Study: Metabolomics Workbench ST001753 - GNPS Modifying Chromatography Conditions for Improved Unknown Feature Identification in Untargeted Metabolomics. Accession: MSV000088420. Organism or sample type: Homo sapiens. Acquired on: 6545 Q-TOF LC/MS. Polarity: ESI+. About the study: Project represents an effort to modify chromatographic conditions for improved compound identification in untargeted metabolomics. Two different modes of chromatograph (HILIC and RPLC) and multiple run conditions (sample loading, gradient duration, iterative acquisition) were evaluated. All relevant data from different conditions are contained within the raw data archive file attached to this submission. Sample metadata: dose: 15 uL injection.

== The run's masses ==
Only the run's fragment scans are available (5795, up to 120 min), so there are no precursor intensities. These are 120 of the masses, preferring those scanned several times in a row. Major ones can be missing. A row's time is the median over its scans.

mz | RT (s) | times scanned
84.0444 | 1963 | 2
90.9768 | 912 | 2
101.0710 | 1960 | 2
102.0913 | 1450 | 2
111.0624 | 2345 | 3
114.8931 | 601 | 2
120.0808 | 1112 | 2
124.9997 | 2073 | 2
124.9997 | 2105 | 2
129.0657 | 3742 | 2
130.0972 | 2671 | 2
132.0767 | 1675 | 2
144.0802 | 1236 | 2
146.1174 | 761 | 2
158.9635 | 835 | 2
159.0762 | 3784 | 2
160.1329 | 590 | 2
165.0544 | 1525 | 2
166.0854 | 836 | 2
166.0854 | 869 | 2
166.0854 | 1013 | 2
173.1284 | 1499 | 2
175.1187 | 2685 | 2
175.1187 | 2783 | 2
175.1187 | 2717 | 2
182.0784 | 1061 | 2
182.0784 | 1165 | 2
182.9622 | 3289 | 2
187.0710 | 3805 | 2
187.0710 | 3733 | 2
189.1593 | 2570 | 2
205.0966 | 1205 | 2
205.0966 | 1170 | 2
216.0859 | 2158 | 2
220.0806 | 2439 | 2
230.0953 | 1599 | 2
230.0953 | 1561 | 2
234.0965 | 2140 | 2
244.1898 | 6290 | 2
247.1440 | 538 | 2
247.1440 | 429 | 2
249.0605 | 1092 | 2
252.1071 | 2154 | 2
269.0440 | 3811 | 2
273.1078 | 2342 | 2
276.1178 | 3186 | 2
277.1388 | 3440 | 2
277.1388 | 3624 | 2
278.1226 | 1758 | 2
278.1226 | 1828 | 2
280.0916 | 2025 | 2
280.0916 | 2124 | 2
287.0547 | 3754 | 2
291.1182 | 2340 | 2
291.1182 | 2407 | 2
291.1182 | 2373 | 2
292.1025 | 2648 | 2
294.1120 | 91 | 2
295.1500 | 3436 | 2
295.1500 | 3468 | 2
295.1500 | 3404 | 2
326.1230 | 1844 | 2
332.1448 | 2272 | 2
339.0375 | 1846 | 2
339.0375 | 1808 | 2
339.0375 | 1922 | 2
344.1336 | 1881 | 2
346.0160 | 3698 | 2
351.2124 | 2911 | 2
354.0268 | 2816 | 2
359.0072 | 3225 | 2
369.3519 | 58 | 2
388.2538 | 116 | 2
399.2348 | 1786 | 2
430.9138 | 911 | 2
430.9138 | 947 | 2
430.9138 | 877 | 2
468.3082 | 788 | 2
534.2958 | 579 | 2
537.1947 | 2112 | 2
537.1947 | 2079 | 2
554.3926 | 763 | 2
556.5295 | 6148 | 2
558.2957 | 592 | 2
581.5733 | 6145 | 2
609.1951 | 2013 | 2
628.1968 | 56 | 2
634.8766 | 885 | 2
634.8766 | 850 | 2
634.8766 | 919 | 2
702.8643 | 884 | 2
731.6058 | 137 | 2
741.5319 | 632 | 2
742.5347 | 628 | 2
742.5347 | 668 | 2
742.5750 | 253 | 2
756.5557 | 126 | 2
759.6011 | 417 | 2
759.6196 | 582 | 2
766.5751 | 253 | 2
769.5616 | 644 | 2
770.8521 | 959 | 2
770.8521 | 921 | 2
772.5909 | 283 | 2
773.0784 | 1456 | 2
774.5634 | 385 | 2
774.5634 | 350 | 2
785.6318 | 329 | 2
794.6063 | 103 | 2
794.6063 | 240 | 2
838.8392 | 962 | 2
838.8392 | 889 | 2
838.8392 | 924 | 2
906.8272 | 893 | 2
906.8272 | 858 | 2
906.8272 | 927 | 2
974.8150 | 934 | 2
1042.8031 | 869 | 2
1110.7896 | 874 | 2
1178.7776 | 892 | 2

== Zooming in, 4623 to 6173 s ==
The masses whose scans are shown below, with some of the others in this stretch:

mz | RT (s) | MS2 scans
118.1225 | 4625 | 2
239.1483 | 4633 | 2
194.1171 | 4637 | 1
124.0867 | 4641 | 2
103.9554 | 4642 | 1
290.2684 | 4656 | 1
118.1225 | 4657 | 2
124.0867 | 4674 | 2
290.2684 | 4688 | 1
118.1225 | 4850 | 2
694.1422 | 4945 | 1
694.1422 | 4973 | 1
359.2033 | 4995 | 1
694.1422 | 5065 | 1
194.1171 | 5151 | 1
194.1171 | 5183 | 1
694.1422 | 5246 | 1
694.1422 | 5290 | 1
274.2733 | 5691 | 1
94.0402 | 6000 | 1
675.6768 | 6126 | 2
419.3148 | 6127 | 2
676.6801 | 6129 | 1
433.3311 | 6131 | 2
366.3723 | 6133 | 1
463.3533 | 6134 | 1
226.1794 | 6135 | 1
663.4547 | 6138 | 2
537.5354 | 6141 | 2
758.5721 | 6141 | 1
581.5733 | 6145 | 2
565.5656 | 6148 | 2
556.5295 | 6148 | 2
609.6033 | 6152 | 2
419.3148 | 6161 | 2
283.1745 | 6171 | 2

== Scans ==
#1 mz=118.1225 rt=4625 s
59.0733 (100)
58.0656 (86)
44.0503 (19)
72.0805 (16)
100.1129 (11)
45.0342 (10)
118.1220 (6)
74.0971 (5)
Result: [M+H]+ of C6H15NO, probably N,N-Diethylethanolamine, CCN(CC)CCO. Confidence 0.80. Class: Organonitrogen compounds.
Chance of each structure for C6H15NO [M+H]+:
  N,N-Diethylethanolamine, CCN(CC)CCO (0.80)
  other (0.20)
Peaks:
  118.1220 precursor
  100.1129 C6H14N+ (loss of H2O)
  74.0971 C4H12N+ (loss of C2H4O)
  72.0805 C4H10N+ (loss of C2H6O)
  58.0656 C3H8N+ (loss of C3H8O)
  45.0342 C2H5O+ (loss of C4H11N)
  44.0503 C2H6N+ (loss of C4H10O)

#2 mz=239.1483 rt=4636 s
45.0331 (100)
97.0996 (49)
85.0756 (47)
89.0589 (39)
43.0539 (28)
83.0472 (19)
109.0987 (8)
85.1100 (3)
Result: Likely formula C10H22O6 ([M+H]+, ion C10H23O6+). Confidence 0.77.
Chance of each structure for C10H22O6 [M+H]+:
  pentaethylene glycol, OCCOCCOCCOCCOCCO (0.20)
  other (0.80)
Peaks:
  89.0589 C4H9O2+ (loss of C6H14O4)
  45.0331 C2H5O+ (loss of C8H18O5)
  43.0539 C3H7+ (loss of C7H16O6)

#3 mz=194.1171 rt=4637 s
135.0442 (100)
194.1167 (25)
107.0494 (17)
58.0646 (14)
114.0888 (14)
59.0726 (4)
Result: Tentatively (4-carboxyphenyl)methyl-trimethylazanium, C[N+](C)(C)Cc1ccc(C(=O)O)cc1 (C11H16NO2, [M]+). Confidence 0.57.
Chance of each structure for C11H16NO2 [M]+:
  (4-carboxyphenyl)methyl-trimethylazanium, C[N+](C)(C)Cc1ccc(C(=O)O)cc1 (0.57)
  (3-carboxyphenyl)methyl-trimethylazanium, C[N+](C)(C)Cc1cccc(C(=O)O)c1 (0.06)
  other (0.37)
Peaks:
  194.1167 precursor
  135.0442 C8H7O2+ (loss of C3H9N)
  107.0494 C7H7O+ (loss of C4H9NO)
  58.0646 C3H8N+ (loss of C8H8O2)

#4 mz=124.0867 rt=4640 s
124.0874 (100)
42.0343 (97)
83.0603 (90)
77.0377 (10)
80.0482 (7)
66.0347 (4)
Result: Ion formula C6H10N3+; adduct and structure open. Confidence 0.98.
Peaks:
  124.0874 precursor
  83.0603 C4H7N2+ (loss of C2H3N)
  42.0343 C2H4N+ (loss of C4H6N2)

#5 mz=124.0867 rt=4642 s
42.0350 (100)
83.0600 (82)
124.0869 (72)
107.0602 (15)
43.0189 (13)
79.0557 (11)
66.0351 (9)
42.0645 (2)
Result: Ion formula C6H10N3+; adduct and structure open. This scan alone may not settle the call.

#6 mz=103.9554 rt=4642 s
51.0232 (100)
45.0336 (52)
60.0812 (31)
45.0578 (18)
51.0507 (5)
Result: Unknown.

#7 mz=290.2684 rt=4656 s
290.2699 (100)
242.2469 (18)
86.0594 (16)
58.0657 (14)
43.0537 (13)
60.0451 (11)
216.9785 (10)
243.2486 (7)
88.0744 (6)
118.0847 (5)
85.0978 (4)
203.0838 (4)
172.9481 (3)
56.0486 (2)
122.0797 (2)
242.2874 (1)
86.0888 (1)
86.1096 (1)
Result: Tentative composition C16H36NO3+. Confidence 0.86.
Chance of each structure:
  16-hydroxypalmitic acid, O=C(O)CCCCCCCCCCCCCCCO as [M+NH4]+ (0.21)
  CCCCCCOC(CCN(C)O)OCCCCCC as [M+H]+ (0.05)
  N,N-bis(2-hydroxyethyl)dodecan-1-amine oxide, CCCCCCCCCCCC[N+]([O-])(CCO)CCO as [M+H]+ (0.05)
  other (0.69)
Peaks:
  290.2699 precursor
  242.2469 C15H32NO+ (loss of CH4O2)
  86.0594 C4H8NO+
  60.0451 C2H6NO+
  58.0657 C3H8N+
  56.0486 C3H6N+
  43.0537 C3H7+

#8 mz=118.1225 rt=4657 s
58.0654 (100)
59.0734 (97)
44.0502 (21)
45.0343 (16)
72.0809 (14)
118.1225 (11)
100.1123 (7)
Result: [M+H]+ of C6H15NO, probably N,N-Diethylethanolamine, CCN(CC)CCO. Confidence 0.80.
Chance of each structure for C6H15NO [M+H]+:
  N,N-Diethylethanolamine, CCN(CC)CCO (0.80)
  other (0.20)
Peaks:
  118.1225 precursor
  100.1123 C6H14N+ (loss of H2O)
  72.0809 C4H10N+ (loss of C2H6O)
  58.0654 C3H8N+ (loss of C3H8O)
  45.0343 C2H5O+ (loss of C4H11N)
  44.0502 C2H6N+ (loss of C4H10O)

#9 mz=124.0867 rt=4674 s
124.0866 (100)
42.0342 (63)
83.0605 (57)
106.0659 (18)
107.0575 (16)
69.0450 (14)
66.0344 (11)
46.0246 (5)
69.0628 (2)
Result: Ion formula C6H10N3+; adduct and structure open. Confidence 1.00.
Peaks:
  124.0866 precursor
  83.0605 C4H7N2+ (loss of C2H3N)
  69.0450 C3H5N2+ (loss of C3H5N)
  66.0344 C4H4N+ (loss of C2H6N2)
  42.0342 C2H4N+ (loss of C4H6N2)

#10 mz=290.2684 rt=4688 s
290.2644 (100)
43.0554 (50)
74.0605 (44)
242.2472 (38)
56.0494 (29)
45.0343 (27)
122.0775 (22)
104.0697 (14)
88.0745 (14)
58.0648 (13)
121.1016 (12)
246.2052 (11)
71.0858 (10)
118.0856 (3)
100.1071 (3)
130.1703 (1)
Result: Fragments with one fitting formula: 118.0856 C5H12NO2+, 104.0697 C4H10NO2+, 74.0605 C3H8NO+, 71.0858 C5H11+, 58.0648 C3H8N+, 56.0494 C3H6N+, 45.0343 C2H5O+.

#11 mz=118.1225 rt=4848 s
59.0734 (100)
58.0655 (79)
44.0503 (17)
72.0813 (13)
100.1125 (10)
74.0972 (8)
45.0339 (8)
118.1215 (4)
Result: Ion formula C6H16NO+; adduct and structure open. Confidence 1.00.
Peaks:
  118.1215 precursor
  100.1125 C6H14N+ (loss of H2O)
  74.0972 C4H12N+ (loss of C2H4O)
  72.0813 C4H10N+ (loss of C2H6O)
  58.0655 C3H8N+ (loss of C3H8O)
  45.0339 C2H5O+ (loss of C4H11N)
  44.0503 C2H6N+ (loss of C4H10O)

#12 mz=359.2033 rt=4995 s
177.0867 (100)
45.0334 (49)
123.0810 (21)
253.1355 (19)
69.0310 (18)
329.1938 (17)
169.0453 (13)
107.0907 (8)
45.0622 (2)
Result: Neutral losses: CH2O to 329.1938. Fragments with one fitting formula: 123.0810 C8H11O+, 45.0334 C2H5O+.

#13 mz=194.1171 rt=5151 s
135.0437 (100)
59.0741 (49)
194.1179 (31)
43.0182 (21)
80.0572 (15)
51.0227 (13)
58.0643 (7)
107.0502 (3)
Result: Ion formula C11H16NO2+; adduct and structure open. Confidence 1.00.
Peaks:
  194.1179 precursor
  135.0437 C8H7O2+ (loss of C3H9N)
  58.0643 C3H8N+ (loss of C8H8O2)
  51.0227 C4H3+ (loss of C7H13NO2)
  43.0182 C2H3O+ (loss of C9H13NO)

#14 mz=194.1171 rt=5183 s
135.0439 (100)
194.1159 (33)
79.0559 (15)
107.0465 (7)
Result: Ion formula C11H16NO2+; adduct and structure open. Confidence 1.00.
Peaks:
  194.1159 precursor
  135.0439 C8H7O2+ (loss of C3H9N)

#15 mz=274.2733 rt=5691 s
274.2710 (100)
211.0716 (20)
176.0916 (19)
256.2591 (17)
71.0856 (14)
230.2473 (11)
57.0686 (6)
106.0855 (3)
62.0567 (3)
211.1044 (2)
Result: Fragments with one fitting formula: 106.0855 C4H12NO2+, 71.0856 C5H11+.

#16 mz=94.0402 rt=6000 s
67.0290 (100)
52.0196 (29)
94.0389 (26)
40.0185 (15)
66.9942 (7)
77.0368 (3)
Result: Likely formula C4H3N3 ([M+H]+, ion C4H4N3+). Confidence 0.99.
Chance of each structure for C4H3N3 [M+H]+:
  1H-imidazole-5-carbonitrile, N#Cc1cnc[nH]1 (0.08)
  2-(aminomethylidene)propanedinitrile, N#CC(C#N)=CN (0.07)
  other (0.85)
Peaks:
  94.0389 precursor
  67.0290 C3H3N2+ (loss of HCN)
  40.0185 C2H2N+ (loss of C2H2N2)

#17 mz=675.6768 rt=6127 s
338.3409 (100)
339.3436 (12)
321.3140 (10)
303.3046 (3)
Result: Ion formula C44H87N2O2+; adduct and structure open. Confidence 0.99.
Peaks:
  338.3409 C22H44NO+
  321.3140 C22H41O+

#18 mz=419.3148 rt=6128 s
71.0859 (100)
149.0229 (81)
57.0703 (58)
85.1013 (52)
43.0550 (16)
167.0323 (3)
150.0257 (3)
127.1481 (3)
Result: Level 2: Bis(3,5,5-trimethylhexyl) phthalate | C26H42O4 | [M+H]+ | CC(CCOC(=O)c1ccccc1C(=O)OCCC(C)CC(C)(C)C)CC(C)(C)C No standard was run, so an isomer is possible.
Peaks:
  149.0229 C8H5O3+
  127.1481 C9H19+
  85.1013 C6H13+
  71.0859 C5H11+
  57.0703 C4H9+
  43.0550 C3H7+

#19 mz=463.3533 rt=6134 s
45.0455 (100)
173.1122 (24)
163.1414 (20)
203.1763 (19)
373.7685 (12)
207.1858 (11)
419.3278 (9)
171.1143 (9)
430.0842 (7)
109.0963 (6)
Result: Tentative formulas, best first: C27H47N2O4+, score 0.21.

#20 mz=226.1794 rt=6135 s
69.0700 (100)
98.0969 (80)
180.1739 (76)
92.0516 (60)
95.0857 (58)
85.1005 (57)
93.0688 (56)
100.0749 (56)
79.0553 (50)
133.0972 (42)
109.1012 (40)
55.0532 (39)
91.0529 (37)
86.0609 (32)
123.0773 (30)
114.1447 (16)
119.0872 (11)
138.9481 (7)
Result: Likely formula C13H23NO2 ([M+H]+, ion C13H24NO2+). Confidence 0.94.
Chance of each structure for C13H23NO2 [M+H]+:
  N-(2-methylprop-2-enoyl)nonanamide, C=C(C)C(=O)NC(=O)CCCCCCCC (0.10)
  O=C1CCCCCCCCCCCNC1=O (in silico) (0.05)
  C=CC(=O)NC(=O)CCCCCCCCC (in silico) (0.03)
  12-cyanododecanoic acid, N#CCCCCCCCCCCCC(=O)O (0.03)
  other (0.79)
Peaks:
  180.1739 C12H22N+ (loss of CH2O2)
  109.1012 C8H13+ (loss of C5H11NO2)
  100.0749 C5H10NO+ (loss of C8H14O)
  98.0969 C6H12N+ (loss of C7H12O2)
  95.0857 C7H11+ (loss of C6H13NO2)
  93.0688 C7H9+ (loss of C6H15NO2)
  86.0609 C4H8NO+ (loss of C9H16O)
  85.1005 C6H13+ (loss of C7H11NO2)
  69.0700 C5H9+ (loss of C8H15NO2)
  55.0532 C4H7+ (loss of C9H17NO2)

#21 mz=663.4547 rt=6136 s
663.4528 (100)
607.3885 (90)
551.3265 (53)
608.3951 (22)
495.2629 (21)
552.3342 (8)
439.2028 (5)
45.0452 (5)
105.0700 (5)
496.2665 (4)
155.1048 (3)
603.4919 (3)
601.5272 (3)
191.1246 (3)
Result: [M+H]+ of C42H63O4P. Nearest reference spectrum Tris(2,4-di-tert-butylphenyl)phosphate, CC(C)(C)c1ccc(OP(=O)(Oc2ccc(C(C)(C)C)cc2C(C)(C)C)Oc2ccc(C(C)(C)C)cc2C(C)(C)C)c(C(C)(C)C)c1; the fit is partial, so an isomer is as likely.
Peaks:
  663.4528 precursor
  608.3951 C38H57O4P+•
  607.3885 C38H56O4P+ (loss of C4H8)
  551.3265 C34H48O4P+ (loss of C8H16)
  495.2629 C30H40O4P+ (loss of C12H24)
  439.2028 C26H32O4P+

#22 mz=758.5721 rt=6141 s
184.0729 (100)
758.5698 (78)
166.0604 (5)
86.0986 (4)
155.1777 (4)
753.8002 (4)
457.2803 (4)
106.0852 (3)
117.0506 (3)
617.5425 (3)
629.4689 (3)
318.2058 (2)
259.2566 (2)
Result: Lipid: PC 34:2 (C42H80NO8P, [M+H]+).
Peaks:
  758.5698 precursor
  184.0729 C5H15NO4P+

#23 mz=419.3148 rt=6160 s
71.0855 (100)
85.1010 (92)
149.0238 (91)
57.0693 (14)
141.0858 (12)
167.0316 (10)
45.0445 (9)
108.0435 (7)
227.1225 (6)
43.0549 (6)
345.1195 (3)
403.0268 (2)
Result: Bis(3,5,5-trimethylhexyl) phthalate, C26H42O4, [M+H]+, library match (level 2). SMILES CC(CCOC(=O)c1ccccc1C(=O)OCCC(C)CC(C)(C)C)CC(C)(C)C Could also be Maxacalcitol (C=C1C(=CC=C2CCCC3(C)C2CCC3C(C)OCCC(C)(C)O)CC(O)CC1O).
Peaks:
  149.0238 C8H5O3+
  85.1010 C6H13+
  71.0855 C5H11+
  57.0693 C4H9+
  43.0549 C3H7+

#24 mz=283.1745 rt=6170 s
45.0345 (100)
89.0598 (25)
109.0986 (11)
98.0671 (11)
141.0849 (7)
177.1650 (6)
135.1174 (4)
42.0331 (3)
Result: [M+H]+ of C12H26O7: Hexaethylene glycol, OCCOCCOCCOCCOCCOCCO, or an isomer much like it. Confidence 0.91.
Chance of each structure for C12H26O7 [M+H]+:
  Hexaethylene glycol, OCCOCCOCCOCCOCCOCCO (0.46)
  other (0.54)
Peaks:
  89.0598 C4H9O2+ (loss of C8H18O5)
  45.0345 C2H5O+

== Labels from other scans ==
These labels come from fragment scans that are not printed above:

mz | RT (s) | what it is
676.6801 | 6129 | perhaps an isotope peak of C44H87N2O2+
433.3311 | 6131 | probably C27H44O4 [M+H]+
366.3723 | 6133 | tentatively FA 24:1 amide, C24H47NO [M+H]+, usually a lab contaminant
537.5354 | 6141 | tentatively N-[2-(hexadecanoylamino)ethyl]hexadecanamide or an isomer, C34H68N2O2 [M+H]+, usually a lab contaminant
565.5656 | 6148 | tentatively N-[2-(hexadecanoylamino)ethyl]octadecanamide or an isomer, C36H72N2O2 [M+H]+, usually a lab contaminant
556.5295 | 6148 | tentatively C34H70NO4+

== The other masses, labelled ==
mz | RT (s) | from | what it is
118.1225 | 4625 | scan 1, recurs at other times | likely N,N-Diethylethanolamine, C6H15NO [M+H]+, usually a lab contaminant (perhaps background, or a peak's tail)
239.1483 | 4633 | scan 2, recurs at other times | probably C10H22O6 [M+H]+ (perhaps background, or a peak's tail)
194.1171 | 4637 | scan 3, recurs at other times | tentatively (4-carboxyphenyl)methyl-trimethylazanium, C11H16NO2 [M]+, usually a lab contaminant (perhaps background, or a peak's tail)
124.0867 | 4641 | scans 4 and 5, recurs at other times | C6H10N3+ (perhaps background, or a peak's tail)
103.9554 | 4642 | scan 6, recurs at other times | no label (perhaps background, or a peak's tail)
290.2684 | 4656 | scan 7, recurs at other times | tentatively C16H36NO3+ (perhaps background, or a peak's tail)
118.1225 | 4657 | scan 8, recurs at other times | likely N,N-Diethylethanolamine, C6H15NO [M+H]+, usually a lab contaminant (perhaps background, or a peak's tail)
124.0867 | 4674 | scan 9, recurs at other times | C6H10N3+ (perhaps background, or a peak's tail)
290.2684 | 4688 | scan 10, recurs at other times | no label (perhaps background, or a peak's tail)
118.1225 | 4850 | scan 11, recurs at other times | C6H16NO+ (perhaps background, or a peak's tail)
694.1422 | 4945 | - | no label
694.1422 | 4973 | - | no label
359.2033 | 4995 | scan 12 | no label
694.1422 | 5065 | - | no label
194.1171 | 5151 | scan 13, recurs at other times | C11H16NO2+ (perhaps background, or a peak's tail)
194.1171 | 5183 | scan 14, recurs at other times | C11H16NO2+ (perhaps background, or a peak's tail)
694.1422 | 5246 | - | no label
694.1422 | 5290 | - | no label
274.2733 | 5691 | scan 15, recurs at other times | no label (perhaps background, or a peak's tail)
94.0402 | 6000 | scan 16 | probably C4H3N3 [M+H]+
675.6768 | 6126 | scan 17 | C44H87N2O2+
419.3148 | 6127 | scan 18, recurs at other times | putatively Bis(3,5,5-trimethylhexyl) phthalate or an isomer, C26H42O4 [M+H]+, usually a lab contaminant (perhaps background, or a peak's tail)
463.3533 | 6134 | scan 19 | no label
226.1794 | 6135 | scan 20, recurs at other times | probably C13H23NO2 [M+H]+ (perhaps background, or a peak's tail)
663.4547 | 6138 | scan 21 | tentatively Tris(2,4-di-tert-butylphenyl)phosphate or an isomer, C42H63O4P [M+H]+, usually a lab contaminant
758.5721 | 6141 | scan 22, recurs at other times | PC 34:2, C42H80NO8P [M+H]+ (perhaps background, or a peak's tail)
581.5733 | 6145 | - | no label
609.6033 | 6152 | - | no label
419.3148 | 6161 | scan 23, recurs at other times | putatively Bis(3,5,5-trimethylhexyl) phthalate or an isomer, C26H42O4 [M+H]+, usually a lab contaminant (perhaps background, or a peak's tail)
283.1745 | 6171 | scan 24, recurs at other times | Hexaethylene glycol or an isomer, C12H26O7 [M+H]+, usually a lab contaminant (perhaps background, or a peak's tail)